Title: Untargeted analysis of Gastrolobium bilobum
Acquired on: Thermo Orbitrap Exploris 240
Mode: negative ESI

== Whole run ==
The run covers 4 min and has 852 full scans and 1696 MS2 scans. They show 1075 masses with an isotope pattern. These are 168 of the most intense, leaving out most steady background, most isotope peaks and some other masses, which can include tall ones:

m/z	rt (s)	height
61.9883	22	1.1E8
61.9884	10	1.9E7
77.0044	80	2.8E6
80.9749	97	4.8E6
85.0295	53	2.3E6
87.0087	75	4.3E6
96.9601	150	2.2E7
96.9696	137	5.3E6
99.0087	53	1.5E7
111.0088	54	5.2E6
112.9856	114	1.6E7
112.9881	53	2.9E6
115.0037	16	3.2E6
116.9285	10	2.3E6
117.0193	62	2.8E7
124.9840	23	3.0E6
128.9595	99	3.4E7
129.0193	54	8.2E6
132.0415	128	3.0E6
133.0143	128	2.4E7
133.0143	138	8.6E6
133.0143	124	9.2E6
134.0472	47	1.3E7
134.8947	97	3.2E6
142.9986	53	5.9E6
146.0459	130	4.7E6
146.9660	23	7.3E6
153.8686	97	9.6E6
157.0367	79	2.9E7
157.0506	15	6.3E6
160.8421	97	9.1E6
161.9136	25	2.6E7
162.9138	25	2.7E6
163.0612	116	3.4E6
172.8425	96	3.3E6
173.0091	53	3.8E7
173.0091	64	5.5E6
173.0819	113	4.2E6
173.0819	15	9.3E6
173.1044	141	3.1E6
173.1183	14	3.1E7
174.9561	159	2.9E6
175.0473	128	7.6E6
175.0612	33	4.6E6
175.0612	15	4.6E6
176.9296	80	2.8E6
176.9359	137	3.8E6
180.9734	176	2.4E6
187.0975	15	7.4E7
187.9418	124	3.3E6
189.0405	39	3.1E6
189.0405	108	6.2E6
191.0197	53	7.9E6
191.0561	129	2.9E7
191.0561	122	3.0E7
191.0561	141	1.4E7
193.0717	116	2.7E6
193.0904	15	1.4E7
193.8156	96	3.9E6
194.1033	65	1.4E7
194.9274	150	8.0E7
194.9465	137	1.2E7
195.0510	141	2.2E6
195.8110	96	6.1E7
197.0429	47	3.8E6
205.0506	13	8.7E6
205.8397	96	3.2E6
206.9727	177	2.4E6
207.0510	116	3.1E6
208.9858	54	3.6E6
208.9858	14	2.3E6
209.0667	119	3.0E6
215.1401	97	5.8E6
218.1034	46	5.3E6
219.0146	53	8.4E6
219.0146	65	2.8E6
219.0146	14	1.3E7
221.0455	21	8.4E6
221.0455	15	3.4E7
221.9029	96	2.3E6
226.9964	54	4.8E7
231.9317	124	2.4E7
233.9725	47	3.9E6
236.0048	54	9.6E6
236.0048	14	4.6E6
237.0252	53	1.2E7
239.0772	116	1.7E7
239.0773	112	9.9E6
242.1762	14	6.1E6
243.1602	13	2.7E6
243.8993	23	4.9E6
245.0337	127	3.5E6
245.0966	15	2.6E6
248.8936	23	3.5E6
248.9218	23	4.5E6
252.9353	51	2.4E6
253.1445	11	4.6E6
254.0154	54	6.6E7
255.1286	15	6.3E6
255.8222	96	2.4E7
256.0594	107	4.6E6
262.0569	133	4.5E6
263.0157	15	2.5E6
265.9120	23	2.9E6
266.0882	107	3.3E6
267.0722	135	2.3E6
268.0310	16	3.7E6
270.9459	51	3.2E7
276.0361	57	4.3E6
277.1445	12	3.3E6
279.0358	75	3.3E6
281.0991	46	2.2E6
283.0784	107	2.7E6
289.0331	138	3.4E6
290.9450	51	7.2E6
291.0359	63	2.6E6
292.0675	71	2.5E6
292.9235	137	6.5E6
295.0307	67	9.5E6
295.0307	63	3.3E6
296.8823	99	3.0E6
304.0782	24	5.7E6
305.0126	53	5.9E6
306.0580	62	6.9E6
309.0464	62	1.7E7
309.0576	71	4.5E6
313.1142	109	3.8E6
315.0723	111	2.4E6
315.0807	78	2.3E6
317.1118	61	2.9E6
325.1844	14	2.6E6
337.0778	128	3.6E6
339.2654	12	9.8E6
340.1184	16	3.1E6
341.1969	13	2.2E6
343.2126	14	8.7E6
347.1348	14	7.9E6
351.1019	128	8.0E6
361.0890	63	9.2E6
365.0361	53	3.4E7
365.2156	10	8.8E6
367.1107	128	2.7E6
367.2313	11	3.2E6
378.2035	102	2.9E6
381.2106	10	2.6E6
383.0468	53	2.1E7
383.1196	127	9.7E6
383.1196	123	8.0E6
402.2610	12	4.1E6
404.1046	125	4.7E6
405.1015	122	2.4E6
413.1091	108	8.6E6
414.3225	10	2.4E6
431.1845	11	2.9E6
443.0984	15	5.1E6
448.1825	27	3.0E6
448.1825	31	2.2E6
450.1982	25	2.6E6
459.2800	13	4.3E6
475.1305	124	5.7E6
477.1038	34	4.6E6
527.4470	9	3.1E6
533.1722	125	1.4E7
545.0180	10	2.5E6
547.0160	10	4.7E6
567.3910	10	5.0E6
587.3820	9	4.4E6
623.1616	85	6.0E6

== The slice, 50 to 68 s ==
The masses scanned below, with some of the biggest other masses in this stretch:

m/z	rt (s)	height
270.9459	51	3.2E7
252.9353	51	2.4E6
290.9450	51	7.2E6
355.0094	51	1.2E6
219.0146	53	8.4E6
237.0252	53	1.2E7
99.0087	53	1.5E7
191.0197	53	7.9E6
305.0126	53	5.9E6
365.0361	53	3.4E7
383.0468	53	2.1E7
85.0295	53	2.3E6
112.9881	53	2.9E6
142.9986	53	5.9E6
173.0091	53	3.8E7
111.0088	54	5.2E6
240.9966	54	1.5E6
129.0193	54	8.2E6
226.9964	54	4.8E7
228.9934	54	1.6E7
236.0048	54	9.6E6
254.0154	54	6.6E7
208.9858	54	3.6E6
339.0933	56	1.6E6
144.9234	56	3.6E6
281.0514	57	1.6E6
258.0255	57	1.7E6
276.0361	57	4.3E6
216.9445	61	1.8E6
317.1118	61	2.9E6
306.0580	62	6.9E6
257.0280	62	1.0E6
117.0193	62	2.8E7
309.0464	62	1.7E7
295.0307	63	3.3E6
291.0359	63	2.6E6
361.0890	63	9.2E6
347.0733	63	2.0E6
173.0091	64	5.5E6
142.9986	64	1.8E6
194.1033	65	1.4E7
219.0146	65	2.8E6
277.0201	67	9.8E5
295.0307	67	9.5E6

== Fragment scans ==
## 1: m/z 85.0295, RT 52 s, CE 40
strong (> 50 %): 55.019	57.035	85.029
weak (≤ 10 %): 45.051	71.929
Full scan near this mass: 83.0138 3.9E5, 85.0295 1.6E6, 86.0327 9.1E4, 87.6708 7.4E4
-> C4H5O2-; most likely C4H6O2 as [M-H]-. No structure assigned. (p = 0.98).
Assigned peaks:
m/z 55.019 C3H3O- (CH2O lost)
m/z 57.035 C3H5O- (CO lost)
m/z 85.029 C4H5O2- precursor
Chance of each structure for C4H6O2 [M-H]-:
Methacrylic acid, C=C(C)C(=O)O, p=0.41
Cyclopropane carboxylic acid, O=C(O)C1CC1, p=0.09
not listed, p=0.50

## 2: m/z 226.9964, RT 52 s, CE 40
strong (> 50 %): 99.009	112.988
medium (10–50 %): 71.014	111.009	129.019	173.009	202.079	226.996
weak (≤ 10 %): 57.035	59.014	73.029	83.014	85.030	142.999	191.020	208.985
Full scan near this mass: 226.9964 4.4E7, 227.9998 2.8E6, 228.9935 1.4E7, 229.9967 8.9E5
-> C6H8ClO7-; most likely C6H9ClO7 as [M-H]-. No structure assigned. (p = 0.81).
Assigned peaks:
m/z 57.035 C3H5O-
m/z 59.014 C2H3O2-
m/z 71.014 C3H3O2-
m/z 73.029 C3H5O2-
m/z 83.014 C4H3O2-
m/z 85.030 C4H5O2-
m/z 99.009 C4H3O3-
m/z 111.009 C5H3O3-
m/z 112.988 C4HO4-
m/z 129.019 C5H5O4- (CH3ClO3 lost)
m/z 142.999 C5H3O5-
m/z 173.009 C6H5O6-
m/z 191.020 C6H7O7- (HCl lost)
m/z 226.996 C6H8ClO7- precursor
Chance of each structure:
O=C1OC(C(O)CO)C2(O)OC12O as [M+Cl]-, p=0.08
5-[(1S)-1,2-dihydroxyethyl]-4-hydroperoxyoxolane-2,3-dione, O=C1OC(C(O)CO)C(OO)C1=O as [M+Cl]-, p=0.07
5-[(1S)-1,2-dihydroxyethyl]-3,3-dihydroxyoxolane-2,4-dione, O=C1OC(C(O)CO)C(=O)C1(O)O as [M+Cl]-, p=0.06
O=C(O)C(O)C(O)C(Cl)C(O)C(=O)O as [M-H]- (in silico), p=0.04
not listed, p=0.75

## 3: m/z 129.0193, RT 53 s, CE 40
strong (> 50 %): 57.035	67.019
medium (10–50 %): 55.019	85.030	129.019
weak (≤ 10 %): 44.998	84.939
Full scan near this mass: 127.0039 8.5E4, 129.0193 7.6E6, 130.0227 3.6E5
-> Comes out with scan 2, whose fragments include this mass, so it may be a piece broken off in the ion source. Without that clue: Composition C5H5O4-; not identified further. (p = 1.00).
Assigned peaks:
m/z 55.019 C3H3O- (C2H2O3 lost)
m/z 57.035 C3H5O- (C2O3 lost)
m/z 67.019 C4H3O- (CH2O3 lost)
m/z 85.030 C4H5O2- (CO2 lost)
m/z 129.019 C5H5O4- precursor

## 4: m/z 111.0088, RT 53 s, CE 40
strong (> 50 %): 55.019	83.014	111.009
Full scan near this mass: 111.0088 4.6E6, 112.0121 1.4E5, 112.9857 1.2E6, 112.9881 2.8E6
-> Comes out with scan 2, which has this ion among its fragments, so it may be a piece broken off in the ion source. Going by this scan only: C5H3O3-; most likely C5H4O3 as [M-H]-. No structure assigned. (p = 0.97).
Assigned peaks:
m/z 55.019 C3H3O- (C2O2 lost)
m/z 83.014 C4H3O2- (CO lost)
m/z 111.009 C5H3O3- precursor
Chance of each structure for C5H4O3 [M-H]-:
3-hydroxycyclopent-3-ene-1,2-dione, O=C1CC=C(O)C1=O, p=0.18
4-hydroxyfuran-2-carbaldehyde, O=Cc1cc(O)co1, p=0.15
2-hydroxyfuran-3-carbaldehyde, O=Cc1ccoc1O, p=0.09
3-hydroxy-2H-pyran-2-one, O=c1occcc1O, p=0.06
3-hydroxyfuran-2-carbaldehyde, O=Cc1occc1O, p=0.05
not listed, p=0.47

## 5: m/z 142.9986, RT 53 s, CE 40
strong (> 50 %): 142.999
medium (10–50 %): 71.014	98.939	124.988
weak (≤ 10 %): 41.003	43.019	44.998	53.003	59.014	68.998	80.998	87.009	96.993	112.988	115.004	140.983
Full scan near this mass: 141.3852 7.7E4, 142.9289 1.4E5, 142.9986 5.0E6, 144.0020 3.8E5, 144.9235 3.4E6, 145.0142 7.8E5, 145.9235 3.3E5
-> Composition C5H3O5-; not identified further. (p = 1.00).
Assigned peaks:
m/z 41.003 C2HO-
m/z 43.019 C2H3O- (C3O4 lost)
m/z 53.003 C3HO- (C2H2O4 lost)
m/z 59.014 C2H3O2- (C3O3 lost)
m/z 68.998 C3HO2- (C2H2O3 lost)
m/z 71.014 C3H3O2- (C2O3 lost)
m/z 80.998 C4HO2- (CH2O3 lost)
m/z 87.009 C3H3O3- (C2O2 lost)
m/z 96.993 C4HO3- (CH2O2 lost)
m/z 112.988 C4HO4- (CH2O lost)
m/z 115.004 C4H3O4- (CO lost)
m/z 142.999 C5H3O5- precursor

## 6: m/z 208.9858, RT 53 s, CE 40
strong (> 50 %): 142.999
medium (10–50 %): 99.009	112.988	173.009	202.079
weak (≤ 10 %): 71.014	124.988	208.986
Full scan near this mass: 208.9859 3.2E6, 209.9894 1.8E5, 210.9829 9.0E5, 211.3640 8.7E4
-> Comes out with scan 2, and together they fit one molecule, C6H9ClO7, as [M-H]- there and [M-H-H2O]- here. So this ion is probably C6H6ClO6-.
Assigned peaks:
m/z 71.014 C3H3O2-
m/z 99.009 C4H3O3-
m/z 112.988 C4HO4- (C2H5ClO2 lost)
m/z 142.999 C5H3O5- (CH3ClO lost)
m/z 173.009 C6H5O6- (HCl lost)
m/z 208.986 C6H6ClO6- precursor

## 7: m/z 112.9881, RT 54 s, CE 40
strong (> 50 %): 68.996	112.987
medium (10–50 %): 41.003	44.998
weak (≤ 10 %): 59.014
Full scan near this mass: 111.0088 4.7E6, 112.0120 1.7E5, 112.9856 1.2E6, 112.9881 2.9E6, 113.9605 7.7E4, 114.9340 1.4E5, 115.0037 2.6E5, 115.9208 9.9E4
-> Elutes with scan 2, which has this ion among its fragments, so it may be a piece broken off in the ion source. Without that clue: Composition C4HO4-; not identified further. May be an in-source fragment.

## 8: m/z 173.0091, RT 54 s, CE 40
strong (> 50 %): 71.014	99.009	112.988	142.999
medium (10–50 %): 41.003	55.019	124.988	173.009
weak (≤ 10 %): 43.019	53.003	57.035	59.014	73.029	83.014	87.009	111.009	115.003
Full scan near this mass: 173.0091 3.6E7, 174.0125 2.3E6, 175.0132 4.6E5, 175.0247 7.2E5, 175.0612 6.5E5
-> Appears at about the same time as scan 2, which has this ion among its fragments, so it may be a piece broken off in the ion source. Without that clue: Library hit: Dehydroascorbic acid; C6H6O6; [M-H]-; O=C1OC(C(O)CO)C(=O)C1=O.
Assigned peaks:
m/z 53.003 C3HO-
m/z 55.019 C3H3O-
m/z 57.035 C3H5O-
m/z 59.014 C2H3O2- acetate or sugar cross-ring ion
m/z 71.014 C3H3O2-
m/z 73.029 C3H5O2- (C3O4 lost)
m/z 83.014 C4H3O2- (C2H2O4 lost)
m/z 87.009 C3H3O3- (C3H2O3 lost)
m/z 99.009 C4H3O3- (C2H2O3 lost)
m/z 111.009 C5H3O3- (CH2O3 lost)
m/z 112.988 C4HO4- (C2H4O2 lost)
m/z 115.003 C4H3O4- (C2H2O2 lost)
m/z 142.999 C5H3O5- (CH2O lost)
m/z 173.009 C6H5O6- precursor

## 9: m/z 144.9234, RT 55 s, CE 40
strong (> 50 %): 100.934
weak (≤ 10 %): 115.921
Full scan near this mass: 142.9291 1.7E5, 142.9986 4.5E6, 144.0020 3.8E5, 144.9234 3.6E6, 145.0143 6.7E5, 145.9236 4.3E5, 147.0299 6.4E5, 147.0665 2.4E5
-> Reads as inorganic or metal-containing ion. (p = 0.80)

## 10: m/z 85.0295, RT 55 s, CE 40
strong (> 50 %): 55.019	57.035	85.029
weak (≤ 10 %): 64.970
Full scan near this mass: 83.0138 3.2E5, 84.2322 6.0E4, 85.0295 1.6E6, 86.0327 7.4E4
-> C4H5O2-; most likely C4H6O2 as [M-H]-. No structure assigned. (p = 0.98).
Assigned peaks:
m/z 55.019 C3H3O- (CH2O lost)
m/z 57.035 C3H5O- (CO lost)
m/z 85.029 C4H5O2- precursor
Chance of each structure for C4H6O2 [M-H]-:
Methacrylic acid, C=C(C)C(=O)O, p=0.41
cyclobut-2-ene-1,2-diol, OC1=CCC1O, p=0.11
Cyclopropane carboxylic acid, O=C(O)C1CC1, p=0.07
not listed, p=0.41

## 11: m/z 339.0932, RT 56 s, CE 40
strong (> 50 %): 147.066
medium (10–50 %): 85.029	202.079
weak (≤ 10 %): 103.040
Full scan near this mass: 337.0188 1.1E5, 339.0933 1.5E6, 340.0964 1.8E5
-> Ion C12H19O11-; neutral C12H20O11, RDBE 3; structure open.
Assigned peaks:
m/z 85.029 C4H5O2-
m/z 103.040 C4H7O3-
m/z 147.066 C6H11O4-

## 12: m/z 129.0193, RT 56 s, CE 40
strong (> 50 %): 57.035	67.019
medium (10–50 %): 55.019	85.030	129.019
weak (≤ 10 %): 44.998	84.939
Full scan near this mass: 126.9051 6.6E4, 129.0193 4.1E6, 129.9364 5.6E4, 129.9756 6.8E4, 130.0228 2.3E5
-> Appears at about the same time as scan 2, whose fragments include this mass, so it may be a piece formed before the scan. Going by this scan only: Composition C5H5O4-; not identified further. (p = 1.00).
Assigned peaks:
m/z 44.998 CHO2- (C4H4O2 lost)
m/z 55.019 C3H3O- (C2H2O3 lost)
m/z 57.035 C3H5O- (C2O3 lost)
m/z 67.019 C4H3O- (CH2O3 lost)
m/z 85.030 C4H5O2- (CO2 lost)
m/z 129.019 C5H5O4- precursor

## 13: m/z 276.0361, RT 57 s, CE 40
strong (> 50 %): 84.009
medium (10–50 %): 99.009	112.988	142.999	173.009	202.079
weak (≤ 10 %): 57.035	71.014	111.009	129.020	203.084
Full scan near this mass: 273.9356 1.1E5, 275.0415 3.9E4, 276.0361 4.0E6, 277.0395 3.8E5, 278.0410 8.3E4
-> Best formula C9H11NO9 as [M-H]-; not identified further.
Assigned peaks:
m/z 71.014 C3H3O2-
m/z 84.009 C3H2NO2-
m/z 99.009 C4H3O3-
m/z 111.009 C5H3O3-
m/z 112.988 C4HO4-
m/z 129.020 C5H5O4-
m/z 142.999 C5H3O5-
m/z 173.009 C6H5O6-

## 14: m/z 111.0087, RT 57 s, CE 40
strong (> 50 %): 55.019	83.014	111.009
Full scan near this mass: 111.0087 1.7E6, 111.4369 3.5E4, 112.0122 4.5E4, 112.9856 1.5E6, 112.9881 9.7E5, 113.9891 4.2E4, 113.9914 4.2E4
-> Appears at about the same time as scan 2, whose fragments include this mass, so it may be a piece broken off in the ion source. Going by this scan only: C5H3O3-; most likely C5H4O3 as [M-H]-. No structure assigned. (p = 0.98).
Assigned peaks:
m/z 55.019 C3H3O- (C2O2 lost)
m/z 83.014 C4H3O2- (CO lost)
m/z 111.009 C5H3O3- precursor
Chance of each structure for C5H4O3 [M-H]-:
3-hydroxy-2H-pyran-2-one, O=c1occcc1O, p=0.13
2-hydroxyfuran-3-carbaldehyde, O=Cc1ccoc1O, p=0.06
5-hydroxyfuran-2-carbaldehyde, O=Cc1ccc(O)o1, p=0.06
3-hydroxyfuran-2-carbaldehyde, O=Cc1occc1O, p=0.04
5-hydroxycyclopent-3-ene-1,2-dione, O=C1C=CC(O)C1=O (in silico), p=0.04
not listed, p=0.67

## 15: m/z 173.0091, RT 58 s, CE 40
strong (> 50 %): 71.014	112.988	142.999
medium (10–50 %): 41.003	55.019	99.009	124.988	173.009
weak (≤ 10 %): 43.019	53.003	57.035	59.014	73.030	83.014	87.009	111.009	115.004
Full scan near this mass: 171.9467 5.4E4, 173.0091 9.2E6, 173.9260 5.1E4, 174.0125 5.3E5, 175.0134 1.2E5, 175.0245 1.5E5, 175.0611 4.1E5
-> Comes out with scan 2, whose fragments include this mass, so it may be a piece broken off in the ion source. From this scan alone: [M-H]-, C6H6O6, O=C1OC(C(O)CO)C(=O)C1=O, Dehydroascorbic acid [level 2].
Assigned peaks:
m/z 53.003 C3HO-
m/z 55.019 C3H3O-
m/z 57.035 C3H5O-
m/z 59.014 C2H3O2- acetate or sugar cross-ring ion
m/z 71.014 C3H3O2-
m/z 73.030 C3H5O2- (C3O4 lost)
m/z 83.014 C4H3O2- (C2H2O4 lost)
m/z 87.009 C3H3O3- (C3H2O3 lost)
m/z 99.009 C4H3O3- (C2H2O3 lost)
m/z 111.009 C5H3O3- (CH2O3 lost)
m/z 112.988 C4HO4- (C2H4O2 lost)
m/z 115.004 C4H3O4- (C2H2O2 lost)
m/z 142.999 C5H3O5- (CH2O lost)
m/z 173.009 C6H5O6- precursor

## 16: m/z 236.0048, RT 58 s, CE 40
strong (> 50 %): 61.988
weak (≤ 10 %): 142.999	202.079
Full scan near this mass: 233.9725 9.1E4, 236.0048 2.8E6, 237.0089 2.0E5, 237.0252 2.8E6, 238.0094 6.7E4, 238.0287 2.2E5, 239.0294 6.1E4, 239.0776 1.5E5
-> Appears at about the same time as scan 8, and together they fit one molecule, C6H6O6, as [M-H]- there and [M+NO3]- here. That would make the ion C6H6NO9-.
Assigned peaks:
m/z 142.999 C5H3O5- (CH3NO4 lost)

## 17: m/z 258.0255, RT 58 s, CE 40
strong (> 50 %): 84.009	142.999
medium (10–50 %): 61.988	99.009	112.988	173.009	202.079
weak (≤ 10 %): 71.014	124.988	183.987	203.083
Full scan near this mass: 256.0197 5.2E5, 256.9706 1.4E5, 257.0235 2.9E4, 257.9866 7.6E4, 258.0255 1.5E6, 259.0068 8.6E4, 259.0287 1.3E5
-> Appears at about the same time as scan 13, and together they fit one molecule, C9H11NO9, as [M-H]- there and [M-H-H2O]- here. So this ion is probably C9H8NO8-.
Assigned peaks:
m/z 71.014 C3H3O2-
m/z 84.009 C3H2NO2-
m/z 99.009 C4H3O3-
m/z 112.988 C4HO4-
m/z 142.999 C5H3O5-
m/z 173.009 C6H5O6- (C3H3NO2 lost)

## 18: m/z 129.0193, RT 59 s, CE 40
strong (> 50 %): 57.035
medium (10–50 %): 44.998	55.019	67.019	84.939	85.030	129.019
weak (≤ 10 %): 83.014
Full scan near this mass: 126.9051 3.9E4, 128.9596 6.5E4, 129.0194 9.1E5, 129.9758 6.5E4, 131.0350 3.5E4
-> Elutes with scan 2, whose fragments include this mass, so it may be a piece formed before the scan. Without that clue: Composition C5H5O4-; not identified further. (p = 1.00).
Assigned peaks:
m/z 44.998 CHO2- (C4H4O2 lost)
m/z 55.019 C3H3O- (C2H2O3 lost)
m/z 57.035 C3H5O- (C2O3 lost)
m/z 67.019 C4H3O- (CH2O3 lost)
m/z 85.030 C4H5O2- (CO2 lost)
m/z 129.019 C5H5O4- precursor

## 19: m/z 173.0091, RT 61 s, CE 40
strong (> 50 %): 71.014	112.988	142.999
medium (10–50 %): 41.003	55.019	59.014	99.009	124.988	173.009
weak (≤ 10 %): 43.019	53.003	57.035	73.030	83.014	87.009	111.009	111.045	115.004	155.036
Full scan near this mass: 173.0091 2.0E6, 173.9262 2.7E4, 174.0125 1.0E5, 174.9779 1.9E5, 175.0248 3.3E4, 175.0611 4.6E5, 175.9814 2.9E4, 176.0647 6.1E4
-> Comes out with scan 2, which has this ion among its fragments, so it may be a piece broken off in the ion source. From this scan alone: [M-H]-, C6H6O6, O=C1OC(C(O)CO)C(=O)C1=O, Dehydroascorbic acid [level 2] No standard was run, so an isomer is possible.
Assigned peaks:
m/z 53.003 C3HO-
m/z 55.019 C3H3O-
m/z 57.035 C3H5O-
m/z 59.014 C2H3O2- acetate or sugar cross-ring ion
m/z 71.014 C3H3O2-
m/z 73.030 C3H5O2- (C3O4 lost)
m/z 83.014 C4H3O2- (C2H2O4 lost)
m/z 87.009 C3H3O3- (C3H2O3 lost)
m/z 99.009 C4H3O3- (C2H2O3 lost)
m/z 111.009 C5H3O3- (CH2O3 lost)
m/z 112.988 C4HO4- (C2H4O2 lost)
m/z 115.004 C4H3O4- (C2H2O2 lost)
m/z 142.999 C5H3O5- (CH2O lost)
m/z 173.009 C6H5O6- precursor

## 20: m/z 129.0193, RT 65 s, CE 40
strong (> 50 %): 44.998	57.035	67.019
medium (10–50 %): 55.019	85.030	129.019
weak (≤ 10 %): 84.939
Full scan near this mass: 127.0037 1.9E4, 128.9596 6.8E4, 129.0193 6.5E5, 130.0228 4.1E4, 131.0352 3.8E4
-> This mass peaks at the same time as that of scan 2, whose fragments include this mass, so it may be a piece formed before the scan. From this scan alone: Composition C5H5O4-; not identified further. (p = 1.00).
Assigned peaks:
m/z 44.998 CHO2- (C4H4O2 lost)
m/z 55.019 C3H3O- (C2H2O3 lost)
m/z 57.035 C3H5O- (C2O3 lost)
m/z 67.019 C4H3O- (CH2O3 lost)
m/z 85.030 C4H5O2- (CO2 lost)
m/z 129.019 C5H5O4- precursor

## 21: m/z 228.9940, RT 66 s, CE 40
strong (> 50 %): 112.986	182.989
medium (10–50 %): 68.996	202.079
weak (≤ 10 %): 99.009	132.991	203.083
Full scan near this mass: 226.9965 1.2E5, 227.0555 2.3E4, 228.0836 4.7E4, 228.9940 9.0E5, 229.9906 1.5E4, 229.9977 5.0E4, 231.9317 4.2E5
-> Composition C4H3F6O4-; not identified further. (p = 0.99).
Assigned peaks:
m/z 68.996 CF3-
m/z 112.986 C2F3O2-
m/z 132.991 C2HF4O2- (C2H2F2O2 lost)
m/z 182.989 C3HF6O2- (CH2O2 lost)

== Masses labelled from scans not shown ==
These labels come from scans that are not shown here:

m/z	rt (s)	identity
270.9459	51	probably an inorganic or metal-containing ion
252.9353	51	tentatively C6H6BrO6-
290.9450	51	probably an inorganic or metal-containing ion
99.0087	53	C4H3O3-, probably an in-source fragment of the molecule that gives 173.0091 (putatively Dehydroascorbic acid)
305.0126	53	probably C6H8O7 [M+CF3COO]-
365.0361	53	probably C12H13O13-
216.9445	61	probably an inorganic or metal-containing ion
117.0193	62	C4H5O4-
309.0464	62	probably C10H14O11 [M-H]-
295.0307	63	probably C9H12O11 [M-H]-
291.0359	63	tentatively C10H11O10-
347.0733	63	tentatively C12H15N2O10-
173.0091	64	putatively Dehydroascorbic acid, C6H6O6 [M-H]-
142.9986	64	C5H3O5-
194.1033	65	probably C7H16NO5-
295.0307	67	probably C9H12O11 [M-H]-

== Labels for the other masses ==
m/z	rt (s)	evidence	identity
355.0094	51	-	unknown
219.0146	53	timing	probably [M+HCOO]- of the molecule that gives 173.0091 (putatively Dehydroascorbic acid)
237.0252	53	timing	probably [M+HCOO]- of the molecule that gives 305.0126 (C6H8O7)
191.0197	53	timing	probably [M-H]- of the molecule that gives 305.0126 (C6H8O7)
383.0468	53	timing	probably [2M-H]- of the molecule that gives 305.0126 (C6H8O7)
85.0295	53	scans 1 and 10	probably C4H6O2 [M-H]-
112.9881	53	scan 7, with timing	C4HO4-, probably an in-source fragment of the molecule that gives 173.0091 (putatively Dehydroascorbic acid)
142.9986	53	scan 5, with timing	C5H3O5-, probably an in-source fragment of the molecule that gives 173.0091 (putatively Dehydroascorbic acid)
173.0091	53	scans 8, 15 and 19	putatively Dehydroascorbic acid, C6H6O6 [M-H]-
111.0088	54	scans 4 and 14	probably C5H4O3 [M-H]-
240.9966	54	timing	probably [M-H+HCOONa]- of the molecule that gives 173.0091 (putatively Dehydroascorbic acid)
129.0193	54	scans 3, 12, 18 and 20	C5H5O4-
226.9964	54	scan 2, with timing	probably [M+Cl]- of the molecule that gives 305.0126 (C6H8O7)
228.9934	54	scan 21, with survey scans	probably an isotope peak of 226.9964, and not the ion that its scan alone suggests
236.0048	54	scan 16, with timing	probably [M+NO3]- of the molecule that gives 173.0091 (putatively Dehydroascorbic acid)
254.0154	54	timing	probably [M+NO3]- of the molecule that gives 305.0126 (C6H8O7)
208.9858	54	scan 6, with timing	probably [M+Cl]- of the molecule that gives 173.0091 (putatively Dehydroascorbic acid)
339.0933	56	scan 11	C12H19O11-
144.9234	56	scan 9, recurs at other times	probably an inorganic or metal-containing ion (perhaps background, or a peak's tail)
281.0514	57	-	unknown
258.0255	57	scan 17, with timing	probably [M-H-H2O]- of the molecule that gives 276.0361 (C9H11NO9)
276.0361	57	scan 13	probably C9H11NO9 [M-H]-
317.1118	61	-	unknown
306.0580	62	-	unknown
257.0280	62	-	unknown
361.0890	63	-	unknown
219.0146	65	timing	probably [M+HCOO]- of the molecule that gives 173.0091 (putatively Dehydroascorbic acid)
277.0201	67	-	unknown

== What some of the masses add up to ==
- At 53 s, 6 masses probably come from one molecule, C6H8O7: 305.0126 [M+CF3COO]-, 191.0197 [M-H]-, 237.0252 [M+HCOO]-, 226.9964 [M+Cl]-, 254.0154 [M+NO3]- and 383.0468 [2M-H]-.
- At 53 s, 8 masses probably come from one molecule, putatively Dehydroascorbic acid (C6H6O6): 173.0091 [M-H]-, 219.0146 [M+HCOO]-, 208.9858 [M+Cl]-, 236.0048 [M+NO3]-, 240.9966 [M-H+HCOONa]-, 99.0087 fragment, 112.9881 fragment and 142.9986 fragment.
- At 57 s, 2 masses probably come from one molecule, C9H11NO9: 276.0361 [M-H]- and 258.0255 [M-H-H2O]-.
- At 64 s, 2 masses probably come from one molecule, putatively Dehydroascorbic acid (C6H6O6): 173.0091 [M-H]- and 219.0146 [M+HCOO]-.